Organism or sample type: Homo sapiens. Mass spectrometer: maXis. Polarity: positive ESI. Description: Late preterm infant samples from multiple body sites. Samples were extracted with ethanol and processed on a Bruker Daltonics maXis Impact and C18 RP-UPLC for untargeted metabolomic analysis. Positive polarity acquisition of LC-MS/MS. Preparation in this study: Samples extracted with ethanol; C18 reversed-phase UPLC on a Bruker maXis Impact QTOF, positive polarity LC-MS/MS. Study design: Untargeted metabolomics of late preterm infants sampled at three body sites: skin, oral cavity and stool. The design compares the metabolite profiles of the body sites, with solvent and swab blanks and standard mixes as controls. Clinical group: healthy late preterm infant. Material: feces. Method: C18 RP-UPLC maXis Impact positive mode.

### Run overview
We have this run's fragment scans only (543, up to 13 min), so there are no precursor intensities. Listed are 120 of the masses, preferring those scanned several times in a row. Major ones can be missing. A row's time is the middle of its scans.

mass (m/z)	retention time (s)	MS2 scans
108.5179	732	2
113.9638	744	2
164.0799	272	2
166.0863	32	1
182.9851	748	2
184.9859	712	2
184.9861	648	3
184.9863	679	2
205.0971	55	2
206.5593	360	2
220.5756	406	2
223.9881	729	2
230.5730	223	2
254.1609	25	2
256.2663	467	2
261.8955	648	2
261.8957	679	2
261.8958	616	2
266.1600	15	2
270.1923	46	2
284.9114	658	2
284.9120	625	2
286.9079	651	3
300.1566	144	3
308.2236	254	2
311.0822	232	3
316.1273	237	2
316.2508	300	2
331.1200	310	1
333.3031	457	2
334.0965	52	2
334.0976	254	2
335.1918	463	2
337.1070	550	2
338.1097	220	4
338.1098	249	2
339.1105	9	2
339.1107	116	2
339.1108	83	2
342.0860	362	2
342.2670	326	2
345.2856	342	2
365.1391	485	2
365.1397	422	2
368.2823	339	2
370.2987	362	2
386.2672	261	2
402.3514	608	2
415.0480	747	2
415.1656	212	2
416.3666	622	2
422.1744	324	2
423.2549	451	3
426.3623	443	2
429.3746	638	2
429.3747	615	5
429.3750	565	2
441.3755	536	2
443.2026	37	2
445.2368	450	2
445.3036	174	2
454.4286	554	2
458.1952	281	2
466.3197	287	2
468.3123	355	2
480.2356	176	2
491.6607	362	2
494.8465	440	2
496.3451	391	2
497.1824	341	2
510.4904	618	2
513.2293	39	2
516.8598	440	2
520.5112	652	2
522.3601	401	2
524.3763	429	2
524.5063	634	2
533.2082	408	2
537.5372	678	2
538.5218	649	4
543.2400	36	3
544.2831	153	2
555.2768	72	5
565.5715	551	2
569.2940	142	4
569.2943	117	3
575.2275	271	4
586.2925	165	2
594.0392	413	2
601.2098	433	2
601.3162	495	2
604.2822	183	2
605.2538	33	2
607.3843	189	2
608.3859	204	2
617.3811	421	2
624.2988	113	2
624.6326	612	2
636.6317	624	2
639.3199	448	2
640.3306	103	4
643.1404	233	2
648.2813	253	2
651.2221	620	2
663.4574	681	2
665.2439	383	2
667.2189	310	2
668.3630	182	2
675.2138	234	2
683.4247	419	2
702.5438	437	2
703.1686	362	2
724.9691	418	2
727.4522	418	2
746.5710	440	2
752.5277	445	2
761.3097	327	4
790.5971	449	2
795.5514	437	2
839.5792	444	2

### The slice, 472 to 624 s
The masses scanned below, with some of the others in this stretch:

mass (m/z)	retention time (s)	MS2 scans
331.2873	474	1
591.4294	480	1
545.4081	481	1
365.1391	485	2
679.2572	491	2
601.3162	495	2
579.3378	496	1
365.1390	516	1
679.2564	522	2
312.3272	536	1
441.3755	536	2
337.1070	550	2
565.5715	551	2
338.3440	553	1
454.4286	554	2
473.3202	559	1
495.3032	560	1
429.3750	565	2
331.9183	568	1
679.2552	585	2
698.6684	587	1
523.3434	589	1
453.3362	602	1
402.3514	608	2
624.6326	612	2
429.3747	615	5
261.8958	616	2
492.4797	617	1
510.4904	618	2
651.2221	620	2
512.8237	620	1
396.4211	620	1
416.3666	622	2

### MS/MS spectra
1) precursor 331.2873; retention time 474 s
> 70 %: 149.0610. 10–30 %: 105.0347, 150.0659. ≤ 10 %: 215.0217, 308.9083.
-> Ion formula C19H39O4+; adduct and structure open. This scan alone may not settle the call.

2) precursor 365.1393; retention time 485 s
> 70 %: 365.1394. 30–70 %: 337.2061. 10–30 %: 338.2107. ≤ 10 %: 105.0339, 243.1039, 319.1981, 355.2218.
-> Ion formula C20H22NaO5+; adduct and structure open. This scan alone may not settle the call.

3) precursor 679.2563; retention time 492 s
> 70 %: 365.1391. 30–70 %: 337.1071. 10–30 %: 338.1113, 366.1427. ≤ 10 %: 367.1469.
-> Formula candidates: C40H39O10+ 0.16. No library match.

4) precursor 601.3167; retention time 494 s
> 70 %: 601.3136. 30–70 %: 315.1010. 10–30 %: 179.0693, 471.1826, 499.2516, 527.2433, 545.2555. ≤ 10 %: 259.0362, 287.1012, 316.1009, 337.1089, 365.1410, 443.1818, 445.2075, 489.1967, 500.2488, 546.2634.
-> C28H51NaO10P+; most likely C28H51O10P as [M+Na]+. No structure assigned. This scan alone may not settle the call.
Annotated peaks: m/z 601.3136 C28H51NaO10P+ (precursor); m/z 545.2555 C24H43NaO10P+; m/z 527.2433 C24H41NaO9P+; m/z 443.1818 C19H33NaO8P+

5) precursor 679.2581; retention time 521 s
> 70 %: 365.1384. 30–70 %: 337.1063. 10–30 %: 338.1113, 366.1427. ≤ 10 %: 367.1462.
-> Formula candidates: C33H43O15+ 0.16; C40H39O10+ 0.10; C28H43N2O17+ 0.09. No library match.

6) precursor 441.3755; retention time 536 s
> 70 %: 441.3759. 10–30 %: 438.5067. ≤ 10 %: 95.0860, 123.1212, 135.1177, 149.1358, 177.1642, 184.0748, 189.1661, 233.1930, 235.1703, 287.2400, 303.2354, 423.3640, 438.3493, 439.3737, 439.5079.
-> Ion formula C30H49O2+; adduct and structure open. This scan alone may not settle the call.
Annotated peaks: m/z 423.3640 C30H47O+; m/z 303.2354 C20H31O2+; m/z 287.2400 C20H31O+; m/z 235.1703 C15H23O2+; m/z 233.1930 C16H25O+; m/z 189.1661 C14H21+; m/z 177.1642 C13H21+; m/z 135.1177 C10H15+; m/z 95.0860 C7H11+
Candidates for C30H48O2 [M+H]+, with the chance of each: 11-oxo-alpha-amyrin, CC1CCC2(C)CCC3(C)C(=CC(=O)C4C5(C)CCC(O)C(C)(C)C5CCC43C)C2C1C, p=0.12; other, p=0.88

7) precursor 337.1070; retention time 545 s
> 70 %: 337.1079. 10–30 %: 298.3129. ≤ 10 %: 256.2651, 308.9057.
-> Ion formula probably C18H18NaO5+. This scan alone may not settle the call.

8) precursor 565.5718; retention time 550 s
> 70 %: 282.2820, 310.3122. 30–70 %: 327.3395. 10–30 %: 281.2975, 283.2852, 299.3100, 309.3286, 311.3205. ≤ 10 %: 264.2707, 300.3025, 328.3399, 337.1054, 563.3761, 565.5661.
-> [M+H]+ of C36H72N2O2; probably N-[2-(hexadecanoylamino)ethyl]octadecanamide, CCCCCCCCCCCCCCCCCC(=O)NCCNC(=O)CCCCCCCCCCCCCCC or a near isomer. Likely class: Fatty Acyls.
Annotated peaks: m/z 565.5661 C36H73N2O2+ (precursor); m/z 327.3395 C20H43N2O+; m/z 310.3122 C20H40NO+; m/z 309.3286 C20H41N2+; m/z 282.2820 C18H36NO+; m/z 281.2975 C18H37N2+

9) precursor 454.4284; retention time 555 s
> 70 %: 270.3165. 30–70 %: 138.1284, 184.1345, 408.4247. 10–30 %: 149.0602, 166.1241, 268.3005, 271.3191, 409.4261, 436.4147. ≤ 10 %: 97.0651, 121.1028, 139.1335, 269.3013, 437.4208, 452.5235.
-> Tentatively 10-(octadecylamino)-10-oxodecanoic acid, CCCCCCCCCCCCCCCCCCNC(=O)CCCCCCCCC(=O)O or a related isomer (C28H55NO3, [M+H]+). This scan alone may not settle the call.
Annotated peaks: m/z 436.4147 C28H54NO2+; m/z 408.4247 C27H54NO+; m/z 270.3165 C18H40N+; m/z 268.3005 C18H38N+; m/z 184.1345 C10H18NO2+; m/z 166.1241 C10H16NO+; m/z 138.1284 C9H16N+; m/z 121.1028 C9H13+; m/z 97.0651 C6H9O+

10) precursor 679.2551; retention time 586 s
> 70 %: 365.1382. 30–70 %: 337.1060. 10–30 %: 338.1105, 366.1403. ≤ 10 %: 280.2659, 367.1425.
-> Formula candidates: C40H39O10+ 0.17. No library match.

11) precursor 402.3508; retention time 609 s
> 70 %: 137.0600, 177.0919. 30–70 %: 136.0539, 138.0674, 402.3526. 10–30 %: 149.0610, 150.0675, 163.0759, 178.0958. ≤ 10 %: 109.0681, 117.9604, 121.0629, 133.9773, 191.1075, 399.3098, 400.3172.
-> Formula candidates: C23H49NO2P+ 0.09. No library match.

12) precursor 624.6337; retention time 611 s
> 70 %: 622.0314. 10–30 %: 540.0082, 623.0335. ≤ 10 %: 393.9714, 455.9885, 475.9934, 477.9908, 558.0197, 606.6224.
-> Ion formula probably C40H82NO3+. Much of the strong signal is not assigned to this ion.

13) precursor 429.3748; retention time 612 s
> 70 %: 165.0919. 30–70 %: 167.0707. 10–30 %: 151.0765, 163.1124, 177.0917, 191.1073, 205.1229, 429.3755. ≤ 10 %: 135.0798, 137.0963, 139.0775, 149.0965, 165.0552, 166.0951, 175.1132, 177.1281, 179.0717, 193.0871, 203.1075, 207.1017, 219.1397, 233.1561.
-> C29H49O2+; most likely C29H48O2 as [M+H]+. No structure assigned. Likely class: Prenol lipids.
Annotated peaks: m/z 429.3755 C29H49O2+ (precursor); m/z 233.1561 C15H21O2+; m/z 219.1397 C14H19O2+; m/z 205.1229 C13H17O2+; m/z 203.1075 C13H15O2+; m/z 191.1073 C12H15O2+; m/z 177.1281 C12H17O+; m/z 177.0917 C11H13O2+; m/z 175.1132 C12H15O+; m/z 165.0919 C10H13O2+; m/z 163.1124 C11H15O+; m/z 151.0765 C9H11O2+; m/z 149.0965 C10H13O+; m/z 139.0775 C8H11O2+; m/z 137.0963 C9H13O+; m/z 135.0798 C9H11O+

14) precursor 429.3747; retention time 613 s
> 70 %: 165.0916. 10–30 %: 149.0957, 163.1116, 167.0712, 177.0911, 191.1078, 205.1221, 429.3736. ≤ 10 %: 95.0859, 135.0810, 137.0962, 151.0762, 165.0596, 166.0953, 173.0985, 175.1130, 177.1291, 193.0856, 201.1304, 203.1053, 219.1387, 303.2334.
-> Ion formula probably C29H49O2+.
Annotated peaks: m/z 429.3736 C29H49O2+ (precursor); m/z 219.1387 C14H19O2+; m/z 205.1221 C13H17O2+; m/z 203.1053 C13H15O2+; m/z 191.1078 C12H15O2+; m/z 177.1291 C12H17O+; m/z 177.0911 C11H13O2+; m/z 175.1130 C12H15O+; m/z 173.0985 C12H13O+; m/z 165.0916 C10H13O2+; m/z 163.1116 C11H15O+; m/z 151.0762 C9H11O2+; m/z 149.0957 C10H13O+; m/z 137.0962 C9H13O+; m/z 135.0810 C9H11O+; m/z 95.0859 C7H11+

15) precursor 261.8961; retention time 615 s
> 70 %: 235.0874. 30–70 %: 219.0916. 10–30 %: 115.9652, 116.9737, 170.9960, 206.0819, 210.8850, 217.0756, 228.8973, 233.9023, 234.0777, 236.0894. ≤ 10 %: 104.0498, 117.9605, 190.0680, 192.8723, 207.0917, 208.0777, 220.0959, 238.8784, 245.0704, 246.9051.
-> Reads as inorganic or metal-containing ion. This scan alone may not settle the call.

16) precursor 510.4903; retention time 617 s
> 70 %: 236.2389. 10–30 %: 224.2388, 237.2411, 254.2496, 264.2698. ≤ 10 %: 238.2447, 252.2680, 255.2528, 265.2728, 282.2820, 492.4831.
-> A weak lead: Cer 32:1;O2, C32H63NO3, [M+H]+.
Annotated peaks: m/z 282.2820 C18H36NO+; m/z 264.2698 C18H34N+; m/z 254.2496 C16H32NO+; m/z 236.2389 C16H30N+; m/z 224.2388 C15H30N+

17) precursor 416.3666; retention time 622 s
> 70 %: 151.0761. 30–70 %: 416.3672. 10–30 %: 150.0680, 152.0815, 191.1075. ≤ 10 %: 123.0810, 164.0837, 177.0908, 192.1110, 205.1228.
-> Formula candidates: C26H46N3O+ 0.47. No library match.

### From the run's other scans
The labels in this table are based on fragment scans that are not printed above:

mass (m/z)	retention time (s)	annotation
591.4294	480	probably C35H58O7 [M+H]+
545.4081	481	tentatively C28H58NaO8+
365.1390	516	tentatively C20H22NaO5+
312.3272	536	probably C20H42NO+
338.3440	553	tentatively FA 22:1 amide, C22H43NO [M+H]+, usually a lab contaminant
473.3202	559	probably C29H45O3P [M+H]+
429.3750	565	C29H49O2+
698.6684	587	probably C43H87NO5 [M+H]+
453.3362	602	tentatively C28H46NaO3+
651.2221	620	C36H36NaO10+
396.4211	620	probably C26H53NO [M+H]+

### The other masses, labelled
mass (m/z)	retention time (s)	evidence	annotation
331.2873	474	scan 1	probably C19H39O4+
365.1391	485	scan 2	probably C20H22NaO5+
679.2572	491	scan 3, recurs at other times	unknown (perhaps background, or a peak's tail)
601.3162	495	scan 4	probably C28H51O10P [M+Na]+
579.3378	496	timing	probably [M+H]+ of the molecule that gives 601.3162 (C28H51O10P)
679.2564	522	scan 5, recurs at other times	unknown (perhaps background, or a peak's tail)
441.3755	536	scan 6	probably C30H49O2+
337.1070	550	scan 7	tentatively C18H18NaO5+
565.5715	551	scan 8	likely N-[2-(hexadecanoylamino)ethyl]octadecanamide or an isomer, C36H72N2O2 [M+H]+, usually a lab contaminant
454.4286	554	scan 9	tentatively 10-(octadecylamino)-10-oxodecanoic acid or an isomer, C28H55NO3 [M+H]+, usually a lab contaminant
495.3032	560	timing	probably [M+Na]+ of the molecule that gives 473.3202 (C29H45O3P)
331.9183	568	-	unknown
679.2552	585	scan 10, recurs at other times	unknown (perhaps background, or a peak's tail)
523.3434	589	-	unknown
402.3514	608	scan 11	unknown
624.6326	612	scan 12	tentatively C40H82NO3+ (the spectrum may be mixed)
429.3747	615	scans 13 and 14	probably C29H48O2 [M+H]+
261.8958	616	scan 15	probably an inorganic or metal-containing ion
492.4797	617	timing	probably [M+H-H2O]+ of the molecule that gives 510.4904 (tentatively Cer 32:1;O2)
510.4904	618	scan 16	tentatively Cer 32:1;O2, C32H63NO3 [M+H]+
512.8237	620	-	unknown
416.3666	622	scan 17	unknown

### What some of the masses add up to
- At 495 s, 2 masses probably come from one molecule, C28H51O10P: 601.3162 [M+Na]+ and 579.3378 [M+H]+.
- At 559 s, 2 masses probably come from one molecule, C29H45O3P: 473.3202 [M+H]+ and 495.3032 [M+Na]+.
- At 618 s, 2 masses probably come from one molecule, tentatively Cer 32:1;O2 (C32H63NO3): 510.4904 [M+H]+ and 492.4797 [M+H-H2O]+.